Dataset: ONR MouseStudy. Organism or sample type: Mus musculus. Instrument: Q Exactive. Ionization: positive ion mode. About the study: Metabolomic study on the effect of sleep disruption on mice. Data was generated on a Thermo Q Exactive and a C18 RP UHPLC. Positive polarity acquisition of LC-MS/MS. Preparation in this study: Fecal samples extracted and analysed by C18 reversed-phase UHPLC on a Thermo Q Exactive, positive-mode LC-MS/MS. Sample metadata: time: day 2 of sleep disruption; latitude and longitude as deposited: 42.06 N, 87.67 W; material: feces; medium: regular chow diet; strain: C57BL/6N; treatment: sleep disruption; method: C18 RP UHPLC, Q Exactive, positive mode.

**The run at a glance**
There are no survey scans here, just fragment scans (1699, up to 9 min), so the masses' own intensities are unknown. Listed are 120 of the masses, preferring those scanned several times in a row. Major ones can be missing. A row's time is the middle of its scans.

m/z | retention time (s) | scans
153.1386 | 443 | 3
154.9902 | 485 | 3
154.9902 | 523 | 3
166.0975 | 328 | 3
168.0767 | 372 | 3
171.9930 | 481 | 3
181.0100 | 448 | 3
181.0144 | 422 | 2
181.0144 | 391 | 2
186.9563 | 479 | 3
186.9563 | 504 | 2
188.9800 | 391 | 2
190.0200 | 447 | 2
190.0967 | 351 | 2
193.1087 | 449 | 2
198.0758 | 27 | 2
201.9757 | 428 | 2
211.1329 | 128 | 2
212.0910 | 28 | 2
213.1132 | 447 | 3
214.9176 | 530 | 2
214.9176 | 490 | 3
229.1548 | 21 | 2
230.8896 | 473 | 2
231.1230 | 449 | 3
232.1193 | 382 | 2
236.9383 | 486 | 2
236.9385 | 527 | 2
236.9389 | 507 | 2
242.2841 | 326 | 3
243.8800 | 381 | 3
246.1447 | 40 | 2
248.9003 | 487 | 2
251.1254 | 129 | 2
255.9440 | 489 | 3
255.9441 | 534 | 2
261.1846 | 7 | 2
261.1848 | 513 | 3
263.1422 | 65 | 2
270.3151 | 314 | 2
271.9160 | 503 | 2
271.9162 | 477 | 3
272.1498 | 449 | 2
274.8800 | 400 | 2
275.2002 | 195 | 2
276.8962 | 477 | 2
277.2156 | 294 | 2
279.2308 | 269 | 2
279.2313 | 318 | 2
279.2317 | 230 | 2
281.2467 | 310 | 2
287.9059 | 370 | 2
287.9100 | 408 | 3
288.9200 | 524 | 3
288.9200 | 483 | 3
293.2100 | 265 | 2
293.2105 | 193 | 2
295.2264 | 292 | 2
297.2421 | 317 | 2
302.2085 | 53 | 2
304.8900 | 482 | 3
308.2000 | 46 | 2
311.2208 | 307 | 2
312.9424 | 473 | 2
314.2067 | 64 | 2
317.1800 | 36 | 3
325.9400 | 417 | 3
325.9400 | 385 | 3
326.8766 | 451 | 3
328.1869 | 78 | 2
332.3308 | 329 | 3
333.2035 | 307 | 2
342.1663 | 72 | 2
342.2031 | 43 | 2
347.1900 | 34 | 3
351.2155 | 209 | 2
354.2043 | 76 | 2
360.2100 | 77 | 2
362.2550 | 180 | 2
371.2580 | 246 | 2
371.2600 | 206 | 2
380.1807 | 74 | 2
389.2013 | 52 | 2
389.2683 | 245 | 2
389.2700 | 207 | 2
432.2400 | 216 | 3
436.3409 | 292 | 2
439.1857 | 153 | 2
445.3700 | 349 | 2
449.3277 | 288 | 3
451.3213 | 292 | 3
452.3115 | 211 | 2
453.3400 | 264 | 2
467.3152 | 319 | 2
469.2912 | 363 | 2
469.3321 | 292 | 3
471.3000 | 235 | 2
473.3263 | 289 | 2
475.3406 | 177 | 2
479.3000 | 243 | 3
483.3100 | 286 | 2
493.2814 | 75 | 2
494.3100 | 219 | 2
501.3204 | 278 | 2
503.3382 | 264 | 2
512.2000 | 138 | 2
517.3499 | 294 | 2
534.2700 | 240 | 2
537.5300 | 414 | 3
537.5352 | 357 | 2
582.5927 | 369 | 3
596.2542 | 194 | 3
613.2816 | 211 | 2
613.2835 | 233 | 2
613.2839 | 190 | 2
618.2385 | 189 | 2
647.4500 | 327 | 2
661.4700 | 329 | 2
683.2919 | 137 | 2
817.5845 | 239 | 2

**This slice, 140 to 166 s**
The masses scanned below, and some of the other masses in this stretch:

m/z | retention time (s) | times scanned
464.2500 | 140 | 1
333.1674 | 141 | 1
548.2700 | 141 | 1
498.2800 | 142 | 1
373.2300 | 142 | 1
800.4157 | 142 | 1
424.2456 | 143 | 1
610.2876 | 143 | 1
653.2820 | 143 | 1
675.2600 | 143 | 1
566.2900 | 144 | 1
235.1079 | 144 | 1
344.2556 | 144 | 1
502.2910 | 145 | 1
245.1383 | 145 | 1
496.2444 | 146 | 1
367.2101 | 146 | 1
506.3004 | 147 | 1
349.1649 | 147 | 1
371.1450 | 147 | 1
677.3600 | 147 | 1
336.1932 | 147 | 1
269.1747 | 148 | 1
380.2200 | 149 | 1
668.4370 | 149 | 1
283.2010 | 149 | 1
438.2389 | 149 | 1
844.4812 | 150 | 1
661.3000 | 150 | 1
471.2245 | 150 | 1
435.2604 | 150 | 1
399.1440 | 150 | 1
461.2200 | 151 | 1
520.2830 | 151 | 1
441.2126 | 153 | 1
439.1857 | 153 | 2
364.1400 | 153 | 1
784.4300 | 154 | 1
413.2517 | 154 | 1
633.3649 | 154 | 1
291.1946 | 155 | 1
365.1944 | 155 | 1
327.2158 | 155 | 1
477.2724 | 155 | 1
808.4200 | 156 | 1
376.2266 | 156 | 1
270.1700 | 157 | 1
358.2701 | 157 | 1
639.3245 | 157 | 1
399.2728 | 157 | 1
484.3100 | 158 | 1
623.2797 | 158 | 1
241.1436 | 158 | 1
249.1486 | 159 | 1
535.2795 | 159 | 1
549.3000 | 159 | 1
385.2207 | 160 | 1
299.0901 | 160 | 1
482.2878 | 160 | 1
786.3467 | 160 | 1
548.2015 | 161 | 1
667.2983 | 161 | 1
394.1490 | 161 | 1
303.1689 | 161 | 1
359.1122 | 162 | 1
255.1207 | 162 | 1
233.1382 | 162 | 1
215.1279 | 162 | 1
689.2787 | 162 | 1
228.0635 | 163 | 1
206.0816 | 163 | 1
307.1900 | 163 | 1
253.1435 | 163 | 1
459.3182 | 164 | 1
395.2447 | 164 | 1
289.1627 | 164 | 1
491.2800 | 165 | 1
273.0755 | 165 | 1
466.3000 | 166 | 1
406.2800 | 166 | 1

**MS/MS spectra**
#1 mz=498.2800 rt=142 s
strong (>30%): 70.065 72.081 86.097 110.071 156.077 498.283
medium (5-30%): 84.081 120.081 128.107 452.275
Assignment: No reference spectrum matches. Ranked ion formulas (unconfirmed): C24H40N3O8+ 0.46; C28H40N3O3S+ 0.08. Neutral losses: CH2O2 to 452.275. By mass alone: 120.081 C8H10N+, 86.097 C5H12N+, 84.081 C5H10N+, 72.081 C4H10N+, 70.065 C4H8N+. Often a marker: 120.081 (phenylalanine immonium), 86.097 (leucine or isoleucine immonium), 84.081 (lysine or pipecolate immonium); isomers are possible.

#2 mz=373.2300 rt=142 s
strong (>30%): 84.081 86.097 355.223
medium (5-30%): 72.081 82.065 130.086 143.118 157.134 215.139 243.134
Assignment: Tentative composition C18H33N2O6+.
Fragment ions:
72.081 C4H10N+
82.065 C5H8N+
84.081 C5H10N+
86.097 C5H12N+
130.086 C6H12NO2+
143.118 C7H15N2O+
157.134 C8H17N2O+
215.139 C10H19N2O3+
243.134 C11H19N2O4+
355.223 C18H31N2O5+ loss of H2O

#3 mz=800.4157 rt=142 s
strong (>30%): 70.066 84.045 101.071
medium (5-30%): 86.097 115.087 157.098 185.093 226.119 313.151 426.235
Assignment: C34H58N9O13+; most likely C34H57N9O13 as [M+H]+. No structure assigned.
Fragment ions:
70.066 C4H8N+
84.045 C4H6NO+
86.097 C5H12N+
101.071 C4H9N2O+
115.087 C5H11N2O+
157.098 C7H13N2O2+
185.093 C8H13N2O3+
226.119 C10H16N3O3+

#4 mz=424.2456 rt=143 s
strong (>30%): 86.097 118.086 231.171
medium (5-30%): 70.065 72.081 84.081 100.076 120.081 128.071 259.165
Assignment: C21H34N3O6+; most likely C21H33N3O6 as [M+H]+. No structure assigned. This scan alone may not settle the call.
Fragment ions:
70.065 C4H8N+
72.081 C4H10N+
84.081 C5H10N+
86.097 C5H12N+
100.076 C5H10NO+
118.086 C5H12NO2+
120.081 C8H10N+
128.071 C6H10NO2+
231.171 C11H23N2O3+
259.165 C12H23N2O4+

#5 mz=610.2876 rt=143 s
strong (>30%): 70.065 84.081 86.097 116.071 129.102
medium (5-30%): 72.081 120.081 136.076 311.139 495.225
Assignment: C31H40N5O8+; most likely C31H39N5O8 as [M+H]+. No structure assigned. This scan alone may not settle the call.
Fragment ions:
70.065 C4H8N+
72.081 C4H10N+
84.081 C5H10N+
86.097 C5H12N+
116.071 C5H10NO2+
120.081 C8H10N+
129.102 C6H13N2O+
136.076 C8H10NO+
311.139 C18H19N2O3+
495.225 C26H31N4O6+

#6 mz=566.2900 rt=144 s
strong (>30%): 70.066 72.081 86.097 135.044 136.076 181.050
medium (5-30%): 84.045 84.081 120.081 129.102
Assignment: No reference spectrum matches. Formula: undetermined. By mass alone: 120.081 C8H10N+, 86.097 C5H12N+, 84.081 C5H10N+, 84.045 C4H6NO+, 72.081 C4H10N+, 70.066 C4H8N+. Often a marker: 120.081 (phenylalanine immonium), 86.097 (leucine or isoleucine immonium), 84.081 (lysine or pipecolate immonium); isomers are possible.

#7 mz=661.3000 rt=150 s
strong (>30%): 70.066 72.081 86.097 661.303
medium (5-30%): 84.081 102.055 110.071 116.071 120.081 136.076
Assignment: C30H46N4NaO11+; most likely C30H46N4O11 as [M+Na]+. No structure assigned. This scan alone may not settle the call.
Fragment ions:
70.066 C4H8N+
72.081 C4H10N+
84.081 C5H10N+
86.097 C5H12N+
102.055 C4H8NO2+
110.071 C5H8N3+
116.071 C5H10NO2+
120.081 C8H10N+
136.076 C8H10NO+
661.303 C30H46N4NaO11+ precursor
Structure candidates for C30H46N4O11 [M+Na]+, most likely first:
CC(C)CC(NC(=O)C(NCC(=O)C(O)C(O)C(O)CO)C(C)O)C(=O)NC(Cc1ccccc1)C(=O)N1CCCC1C(=O)O (in silico) 7%
CC(C)CC(NC(=O)C1CCCN1C(=O)C(NCC(=O)C(O)C(O)C(O)CO)C(C)O)C(=O)NC(Cc1ccccc1)C(=O)O (in silico) 5%
not listed 88%

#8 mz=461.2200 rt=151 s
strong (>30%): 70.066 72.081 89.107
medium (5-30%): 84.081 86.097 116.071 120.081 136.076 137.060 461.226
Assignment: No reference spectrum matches. Formula: undetermined. By mass alone: 120.081 C8H10N+, 116.071 C5H10NO2+, 89.107 C4H13N2+, 86.097 C5H12N+, 84.081 C5H10N+, 72.081 C4H10N+, 70.066 C4H8N+. Often a marker: 86.097 (leucine or isoleucine immonium), 70.066 (proline immonium); isomers are possible.

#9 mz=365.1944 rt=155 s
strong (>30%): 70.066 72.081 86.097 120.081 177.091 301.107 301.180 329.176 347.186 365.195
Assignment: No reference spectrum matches. Formula: undetermined. Neutral losses: H2O to 347.186, CH2O2 + H2O to 301.180. By mass alone: 120.081 C8H10N+, 86.097 C5H12N+, 72.081 C4H10N+, 70.066 C4H8N+. Often a marker: 120.081 (phenylalanine immonium), 86.097 (leucine or isoleucine immonium), 70.066 (proline immonium); isomers are possible.

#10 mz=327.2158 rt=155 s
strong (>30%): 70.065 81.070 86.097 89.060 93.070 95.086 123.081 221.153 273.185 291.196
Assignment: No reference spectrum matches. Formula: undetermined. Neutral losses: 2 H2O to 291.196, 3 H2O to 273.185. By mass alone: 95.086 C7H11+, 93.070 C7H9+, 89.060 C4H9O2+, 86.097 C5H12N+, 81.070 C6H9+, 70.065 C4H8N+. Often a marker: 89.060 (polyethylene glycol unit), 86.097 (leucine or isoleucine immonium), 70.065 (proline immonium); isomers are possible.

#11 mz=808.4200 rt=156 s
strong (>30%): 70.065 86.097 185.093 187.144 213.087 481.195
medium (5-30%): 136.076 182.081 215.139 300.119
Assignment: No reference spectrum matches. Formula: undetermined. By mass alone: 86.097 C5H12N+, 70.065 C4H8N+. Often a marker: 86.097 (leucine or isoleucine immonium), 70.065 (proline immonium); isomers are possible.

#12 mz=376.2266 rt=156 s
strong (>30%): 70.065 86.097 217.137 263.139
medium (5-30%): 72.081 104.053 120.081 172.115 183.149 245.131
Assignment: Tentative composition C17H34N3O4S+. This scan alone may not settle the call.
Fragment ions:
70.065 C4H8N+
72.081 C4H10N+
86.097 C5H12N+
104.053 C4H10NS+
120.081 C8H10N+
172.115 C9H18NS+
183.149 C10H19N2O+
217.137 C10H21N2OS+
245.131 C11H21N2O2S+

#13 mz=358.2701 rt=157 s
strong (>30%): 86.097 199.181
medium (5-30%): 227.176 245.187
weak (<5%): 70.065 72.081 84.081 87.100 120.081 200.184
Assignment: C18H36N3O4+; most likely C18H35N3O4 as [M+H]+. No structure assigned.
Fragment ions:
70.065 C4H8N+
72.081 C4H10N+
84.081 C5H10N+
86.097 C5H12N+
120.081 C8H10N+
199.181 C11H23N2O+
227.176 C12H23N2O2+
245.187 C12H25N2O3+
Structure candidates for C18H35N3O4 [M+H]+, most likely first:
Leu-leu-leu, CC(C)CC(N)C(=O)NC(CC(C)C)C(=O)NC(CC(C)C)C(=O)O 15%
Ile-Ile-Ile, CCC(C)C(N)C(=O)NC(C(=O)NC(C(=O)O)C(C)CC)C(C)CC 4%
not listed 81%

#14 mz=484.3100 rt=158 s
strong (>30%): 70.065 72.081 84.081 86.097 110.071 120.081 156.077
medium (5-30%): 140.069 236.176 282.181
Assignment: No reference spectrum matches. Formula: undetermined. By mass alone: 120.081 C8H10N+, 86.097 C5H12N+, 84.081 C5H10N+, 72.081 C4H10N+, 70.065 C4H8N+. Often a marker: 120.081 (phenylalanine immonium), 86.097 (leucine or isoleucine immonium), 84.081 (lysine or pipecolate immonium); isomers are possible.

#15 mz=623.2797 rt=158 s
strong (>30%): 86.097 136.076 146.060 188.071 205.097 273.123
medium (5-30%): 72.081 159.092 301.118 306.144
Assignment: Tentative composition C31H39N6O8+.
Fragment ions:
72.081 C4H10N+
86.097 C5H12N+
136.076 C8H10NO+
146.060 C9H8NO+
159.092 C10H11N2+
188.071 C11H10NO2+
205.097 C11H13N2O2+
273.123 C15H17N2O3+

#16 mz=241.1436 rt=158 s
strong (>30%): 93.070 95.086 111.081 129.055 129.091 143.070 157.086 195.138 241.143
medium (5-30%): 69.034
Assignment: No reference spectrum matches. Formula: undetermined. Neutral losses: CH2O2 to 195.138, C6H10O4 to 95.086. By mass alone: 95.086 C7H11+, 93.070 C7H9+.

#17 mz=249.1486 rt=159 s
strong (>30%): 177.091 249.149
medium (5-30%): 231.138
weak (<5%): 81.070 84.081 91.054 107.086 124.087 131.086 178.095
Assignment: The ion is best explained as C15H21O3+.
Fragment ions:
81.070 C6H9+
91.054 C7H7+
107.086 C8H11+
131.086 C10H11+
177.091 C11H13O2+ loss of C4H8O
231.138 C15H19O2+ loss of H2O
249.149 C15H21O3+ precursor

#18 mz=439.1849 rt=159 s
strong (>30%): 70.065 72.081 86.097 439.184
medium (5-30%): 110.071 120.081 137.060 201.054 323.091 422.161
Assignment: Tentative composition C24H27N2O6+. This scan alone may not settle the call.
Fragment ions:
70.065 C4H8N+
72.081 C4H10N+
86.097 C5H12N+
120.081 C8H10N+
137.060 C8H9O2+
201.054 C12H9O3+
323.091 C19H15O5+
422.161 C24H24NO6+ loss of NH3
439.184 C24H27N2O6+ precursor

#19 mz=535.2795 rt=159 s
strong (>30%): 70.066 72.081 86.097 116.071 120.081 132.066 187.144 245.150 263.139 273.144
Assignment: C26H39N4O8+; most likely C26H38N4O8 as [M+H]+. No structure assigned.
Fragment ions:
70.066 C4H8N+
72.081 C4H10N+
86.097 C5H12N+
116.071 C5H10NO2+
120.081 C8H10N+
132.066 C5H10NO3+
187.144 C9H19N2O2+
245.150 C11H21N2O4+
263.139 C14H19N2O3+
273.144 C12H21N2O5+

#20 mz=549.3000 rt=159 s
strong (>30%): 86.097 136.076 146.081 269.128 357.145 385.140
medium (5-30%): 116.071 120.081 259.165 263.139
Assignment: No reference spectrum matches. Ranked ion formulas (unconfirmed): C29H45N2O6S+ 0.21. By mass alone: 146.081 C6H12NO3+, 120.081 C8H10N+, 116.071 C5H10NO2+, 86.097 C5H12N+. Often a marker: 120.081 (phenylalanine immonium), 86.097 (leucine or isoleucine immonium); isomers are possible.

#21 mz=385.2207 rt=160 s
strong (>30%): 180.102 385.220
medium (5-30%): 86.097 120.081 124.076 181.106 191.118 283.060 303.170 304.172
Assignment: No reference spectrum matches. Formula: undetermined. By mass alone: 120.081 C8H10N+, 86.097 C5H12N+. Often a marker: 120.081 (phenylalanine immonium); isomers are possible.

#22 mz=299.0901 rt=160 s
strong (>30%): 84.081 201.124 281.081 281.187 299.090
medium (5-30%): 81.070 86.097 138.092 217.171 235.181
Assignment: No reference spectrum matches. Ranked ion formulas (unconfirmed): C9H19N2O7S+ 0.13. Neutral losses: H2O to 281.081. By mass alone: 138.092 C8H12NO+, 86.097 C5H12N+, 84.081 C5H10N+, 81.070 C6H9+. Often a marker: 86.097 (leucine or isoleucine immonium), 84.081 (lysine or pipecolate immonium); isomers are possible.

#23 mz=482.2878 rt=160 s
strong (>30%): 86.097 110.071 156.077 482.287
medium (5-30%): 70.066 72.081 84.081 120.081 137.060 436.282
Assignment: Tentative composition C24H40N3O7+. The call may need more than this one scan.
Fragment ions:
70.066 C4H8N+
72.081 C4H10N+
84.081 C5H10N+
86.097 C5H12N+
110.071 C5H8N3+
120.081 C8H10N+
137.060 C8H9O2+
156.077 C6H10N3O2+
436.282 C23H38N3O5+ loss of CH2O2
482.287 C24H40N3O7+ precursor

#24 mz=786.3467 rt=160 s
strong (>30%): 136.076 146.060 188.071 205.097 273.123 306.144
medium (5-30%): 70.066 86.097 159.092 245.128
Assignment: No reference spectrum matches. Formula: undetermined. By mass alone: 86.097 C5H12N+, 70.066 C4H8N+. Often a marker: 86.097 (leucine or isoleucine immonium), 70.066 (proline immonium); isomers are possible.

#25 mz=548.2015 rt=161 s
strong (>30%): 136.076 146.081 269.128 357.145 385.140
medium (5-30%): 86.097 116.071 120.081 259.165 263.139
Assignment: C29H30N3O8+; most likely C29H29N3O8 as [M+H]+. No structure assigned. Class: Carboxylic acids and derivatives.
Fragment ions:
86.097 C5H12N+
116.071 C5H10NO2+
120.081 C8H10N+
136.076 C8H10NO+
146.081 C6H12NO3+
263.139 C14H19N2O3+
269.128 C16H17N2O2+
357.145 C19H21N2O5+
385.140 C20H21N2O6+
Structure candidates for C29H29N3O8 [M+H]+, most likely first:
CC(=O)NC1Cc2cccc(c2)Oc2cc(ccc2O)CC(C(=O)O)NC(=O)C(Cc2ccc(O)cc2)NC1=O 36%
CC(=O)NC1Cc2ccc(cc2)Oc2cc(ccc2O)CC(C(=O)O)N=C(O)C(Cc2ccc(O)cc2)N=C1O 20%
not listed 44%

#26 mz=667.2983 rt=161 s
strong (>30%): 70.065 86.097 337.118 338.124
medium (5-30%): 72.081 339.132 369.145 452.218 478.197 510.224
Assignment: Tentative composition C34H43N4O10+. This scan alone may not settle the call.
Fragment ions:
70.065 C4H8N+
72.081 C4H10N+
86.097 C5H12N+
337.118 C19H17N2O4+
369.145 C20H21N2O5+
452.218 C25H30N3O5+
478.197 C26H28N3O6+

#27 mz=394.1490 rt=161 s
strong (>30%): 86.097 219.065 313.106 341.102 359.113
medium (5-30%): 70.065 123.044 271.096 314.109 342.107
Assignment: The ion is C19H24NO8+.
Fragment ions:
123.044 C7H7O2+
219.065 C12H11O4+
271.096 C16H15O4+
313.106 C18H17O5+
341.102 C19H17O6+ loss of 2 H2O + NH3
359.113 C19H19O7+ loss of H2O + NH3

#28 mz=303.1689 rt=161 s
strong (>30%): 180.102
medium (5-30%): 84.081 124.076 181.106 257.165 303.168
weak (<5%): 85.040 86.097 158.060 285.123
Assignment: Tentative composition C17H23N2O3+.
Fragment ions:
84.081 C5H10N+
124.076 C7H10NO+
158.060 C10H8NO+
180.102 C10H14NO2+
257.165 C16H21N2O+ loss of CH2O2
303.168 C17H23N2O3+ precursor

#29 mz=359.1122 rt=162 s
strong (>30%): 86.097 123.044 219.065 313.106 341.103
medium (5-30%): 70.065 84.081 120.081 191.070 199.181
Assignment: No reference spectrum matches. Formula: undetermined. Neutral losses: H2O to 341.103, CH2O2 to 313.106. By mass alone: 120.081 C8H10N+, 86.097 C5H12N+, 84.081 C5H10N+, 70.065 C4H8N+. Often a marker: 120.081 (phenylalanine immonium), 86.097 (leucine or isoleucine immonium), 84.081 (lysine or pipecolate immonium); isomers are possible.

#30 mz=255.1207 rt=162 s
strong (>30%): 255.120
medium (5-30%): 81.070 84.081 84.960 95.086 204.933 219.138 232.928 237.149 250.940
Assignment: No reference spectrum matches. Formula: undetermined. By mass alone: 95.086 C7H11+, 84.081 C5H10N+, 81.070 C6H9+. Often a marker: 84.081 (lysine or pipecolate immonium); isomers are possible.

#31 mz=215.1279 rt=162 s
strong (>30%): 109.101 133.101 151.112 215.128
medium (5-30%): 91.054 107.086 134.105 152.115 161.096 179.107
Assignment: The ion is C11H19O4+.
Fragment ions:
91.054 C7H7+
107.086 C8H11+
109.101 C8H13+
133.101 C10H13+
151.112 C10H15O+ loss of CH2O2 + H2O
161.096 C11H13O+ loss of 3 H2O
179.107 C11H15O2+ loss of 2 H2O
215.128 C11H19O4+ precursor

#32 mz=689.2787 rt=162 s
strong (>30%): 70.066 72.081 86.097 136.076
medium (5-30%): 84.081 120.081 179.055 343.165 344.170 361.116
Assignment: Tentative composition C34H42N4NaO10+.
Fragment ions:
70.066 C4H8N+
72.081 C4H10N+
84.081 C5H10N+
86.097 C5H12N+
120.081 C8H10N+
136.076 C8H10NO+

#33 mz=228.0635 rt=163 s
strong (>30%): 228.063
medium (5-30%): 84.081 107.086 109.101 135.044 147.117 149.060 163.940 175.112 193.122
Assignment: The ion is C11H11NNaO3+. Another ion of the same compound would help confirm this.

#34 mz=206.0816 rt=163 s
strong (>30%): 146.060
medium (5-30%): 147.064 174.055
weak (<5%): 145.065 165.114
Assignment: C11H12NO3+; most likely C11H11NO3 as [M+H]+. No structure assigned.
Fragment ions:
146.060 C9H8NO+ loss of C2H4O2
174.055 C10H8NO2+ loss of CH4O
Structure candidates for C11H11NO3 [M+H]+, most likely first:
Methyl oxindole-3-acetate, COC(=O)CC1C(=O)Nc2ccccc21 40%
not listed 60%

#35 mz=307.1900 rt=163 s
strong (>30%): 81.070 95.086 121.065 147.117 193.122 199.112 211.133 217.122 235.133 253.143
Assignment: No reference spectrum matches. Formula: undetermined. By mass alone: 147.117 C11H15+, 95.086 C7H11+, 81.070 C6H9+.

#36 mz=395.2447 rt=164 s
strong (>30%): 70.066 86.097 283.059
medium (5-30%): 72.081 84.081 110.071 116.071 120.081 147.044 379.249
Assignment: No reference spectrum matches. Formula: undetermined. By mass alone: 120.081 C8H10N+, 116.071 C5H10NO2+, 86.097 C5H12N+, 84.081 C5H10N+, 72.081 C4H10N+, 70.066 C4H8N+. Often a marker: 120.081 (phenylalanine immonium), 86.097 (leucine or isoleucine immonium), 84.081 (lysine or pipecolate immonium); isomers are possible.

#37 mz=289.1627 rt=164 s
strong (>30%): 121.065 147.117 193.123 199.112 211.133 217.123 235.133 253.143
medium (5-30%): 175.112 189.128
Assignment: C14H25O6+; most likely C14H24O6 as [M+H]+. No structure assigned.
Fragment ions:
121.065 C8H9O+
147.117 C11H15+
175.112 C12H15O+
189.128 C13H17O+
193.123 C12H17O2+
199.112 C14H15O+
211.133 C12H19O3+ loss of C2H6O3
217.123 C14H17O2+
235.133 C14H19O3+ loss of 3 H2O
253.143 C14H21O4+ loss of 2 H2O
Structure candidates for C14H24O6 [M+H]+, most likely first:
3,10-dihydroxy-4,9-dimethyldodec-6-enedioic acid, CC(CC=CCC(C)C(O)CC(=O)O)C(O)CC(=O)O 30%
not listed 70%

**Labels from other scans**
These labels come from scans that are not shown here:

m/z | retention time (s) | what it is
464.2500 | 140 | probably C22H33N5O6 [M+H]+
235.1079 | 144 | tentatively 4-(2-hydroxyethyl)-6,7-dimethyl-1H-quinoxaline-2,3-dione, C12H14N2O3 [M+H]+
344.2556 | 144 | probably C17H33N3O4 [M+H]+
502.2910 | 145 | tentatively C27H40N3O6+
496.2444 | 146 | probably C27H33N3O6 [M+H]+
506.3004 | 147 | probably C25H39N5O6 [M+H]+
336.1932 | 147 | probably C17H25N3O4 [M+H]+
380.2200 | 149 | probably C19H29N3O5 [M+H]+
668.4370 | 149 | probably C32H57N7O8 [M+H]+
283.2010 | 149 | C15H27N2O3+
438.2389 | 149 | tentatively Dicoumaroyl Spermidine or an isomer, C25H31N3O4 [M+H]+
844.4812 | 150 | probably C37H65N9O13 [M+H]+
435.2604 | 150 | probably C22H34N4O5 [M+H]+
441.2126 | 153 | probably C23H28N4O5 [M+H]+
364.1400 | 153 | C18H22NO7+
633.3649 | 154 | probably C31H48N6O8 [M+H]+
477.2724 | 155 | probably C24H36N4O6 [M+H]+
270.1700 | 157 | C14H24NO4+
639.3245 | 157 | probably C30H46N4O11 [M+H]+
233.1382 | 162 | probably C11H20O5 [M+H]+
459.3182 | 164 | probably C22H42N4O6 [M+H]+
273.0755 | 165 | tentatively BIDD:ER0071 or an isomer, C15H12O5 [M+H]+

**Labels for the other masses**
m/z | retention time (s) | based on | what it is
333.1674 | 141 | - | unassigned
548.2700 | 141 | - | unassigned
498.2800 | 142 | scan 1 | unassigned
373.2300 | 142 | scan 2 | tentatively C18H33N2O6+
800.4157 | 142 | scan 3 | probably C34H57N9O13 [M+H]+
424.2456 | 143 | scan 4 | probably C21H33N3O6 [M+H]+
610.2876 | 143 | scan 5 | probably C31H39N5O8 [M+H]+
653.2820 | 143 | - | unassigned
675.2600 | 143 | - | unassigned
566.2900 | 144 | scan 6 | unassigned
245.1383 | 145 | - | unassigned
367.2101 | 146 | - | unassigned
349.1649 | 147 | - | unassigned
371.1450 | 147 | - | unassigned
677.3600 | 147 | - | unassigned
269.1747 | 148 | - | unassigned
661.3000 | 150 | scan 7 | probably C30H46N4O11 [M+Na]+
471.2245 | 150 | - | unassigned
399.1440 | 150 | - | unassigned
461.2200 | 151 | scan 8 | unassigned
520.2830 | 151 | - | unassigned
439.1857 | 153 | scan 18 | tentatively C24H27N2O6+
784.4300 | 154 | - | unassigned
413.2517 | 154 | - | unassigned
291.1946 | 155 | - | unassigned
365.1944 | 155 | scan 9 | unassigned
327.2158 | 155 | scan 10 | unassigned
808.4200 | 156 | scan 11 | unassigned
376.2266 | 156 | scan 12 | tentatively C17H34N3O4S+
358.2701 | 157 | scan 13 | probably C18H35N3O4 [M+H]+
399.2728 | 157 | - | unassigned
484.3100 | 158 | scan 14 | unassigned
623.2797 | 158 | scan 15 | tentatively C31H39N6O8+
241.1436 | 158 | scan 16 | unassigned
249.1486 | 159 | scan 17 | C15H21O3+
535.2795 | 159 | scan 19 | probably C26H38N4O8 [M+H]+
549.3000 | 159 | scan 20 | unassigned
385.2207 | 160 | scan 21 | unassigned
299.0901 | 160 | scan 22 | unassigned
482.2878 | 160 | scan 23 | tentatively C24H40N3O7+
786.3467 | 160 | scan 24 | unassigned
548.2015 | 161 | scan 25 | probably C29H29N3O8 [M+H]+
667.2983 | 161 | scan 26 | tentatively C34H43N4O10+
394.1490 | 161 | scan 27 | C19H24NO8+
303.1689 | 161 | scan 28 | tentatively C17H23N2O3+
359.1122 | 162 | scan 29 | unassigned
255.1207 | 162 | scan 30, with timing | probably [M+Na]+ of the molecule that gives 233.1382 (C11H20O5)
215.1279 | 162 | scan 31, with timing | probably [M+H-H2O]+ of the molecule that gives 233.1382 (C11H20O5)
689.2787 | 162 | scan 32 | tentatively C34H42N4NaO10+
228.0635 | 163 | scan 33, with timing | probably [M+Na]+ of the molecule that gives 206.0816 (C11H11NO3)
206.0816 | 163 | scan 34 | probably C11H11NO3 [M+H]+
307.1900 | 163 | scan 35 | unassigned
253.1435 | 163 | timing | probably [M+H-2H2O]+ of the molecule that gives 289.1627 (C14H24O6)
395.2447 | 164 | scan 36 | unassigned
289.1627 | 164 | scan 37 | probably C14H24O6 [M+H]+
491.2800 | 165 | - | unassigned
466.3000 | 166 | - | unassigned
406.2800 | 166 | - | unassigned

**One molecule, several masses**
- At 162 s, 3 masses probably come from one molecule, C11H20O5: 233.1382 [M+H]+, 255.1207 [M+Na]+ and 215.1279 [M+H-H2O]+.
- At 163 s, 2 masses probably come from one molecule, C11H11NO3: 206.0816 [M+H]+ and 228.0635 [M+Na]+.
- At 164 s, 2 masses probably come from one molecule, C14H24O6: 289.1627 [M+H]+ and 253.1435 [M+H-2H2O]+.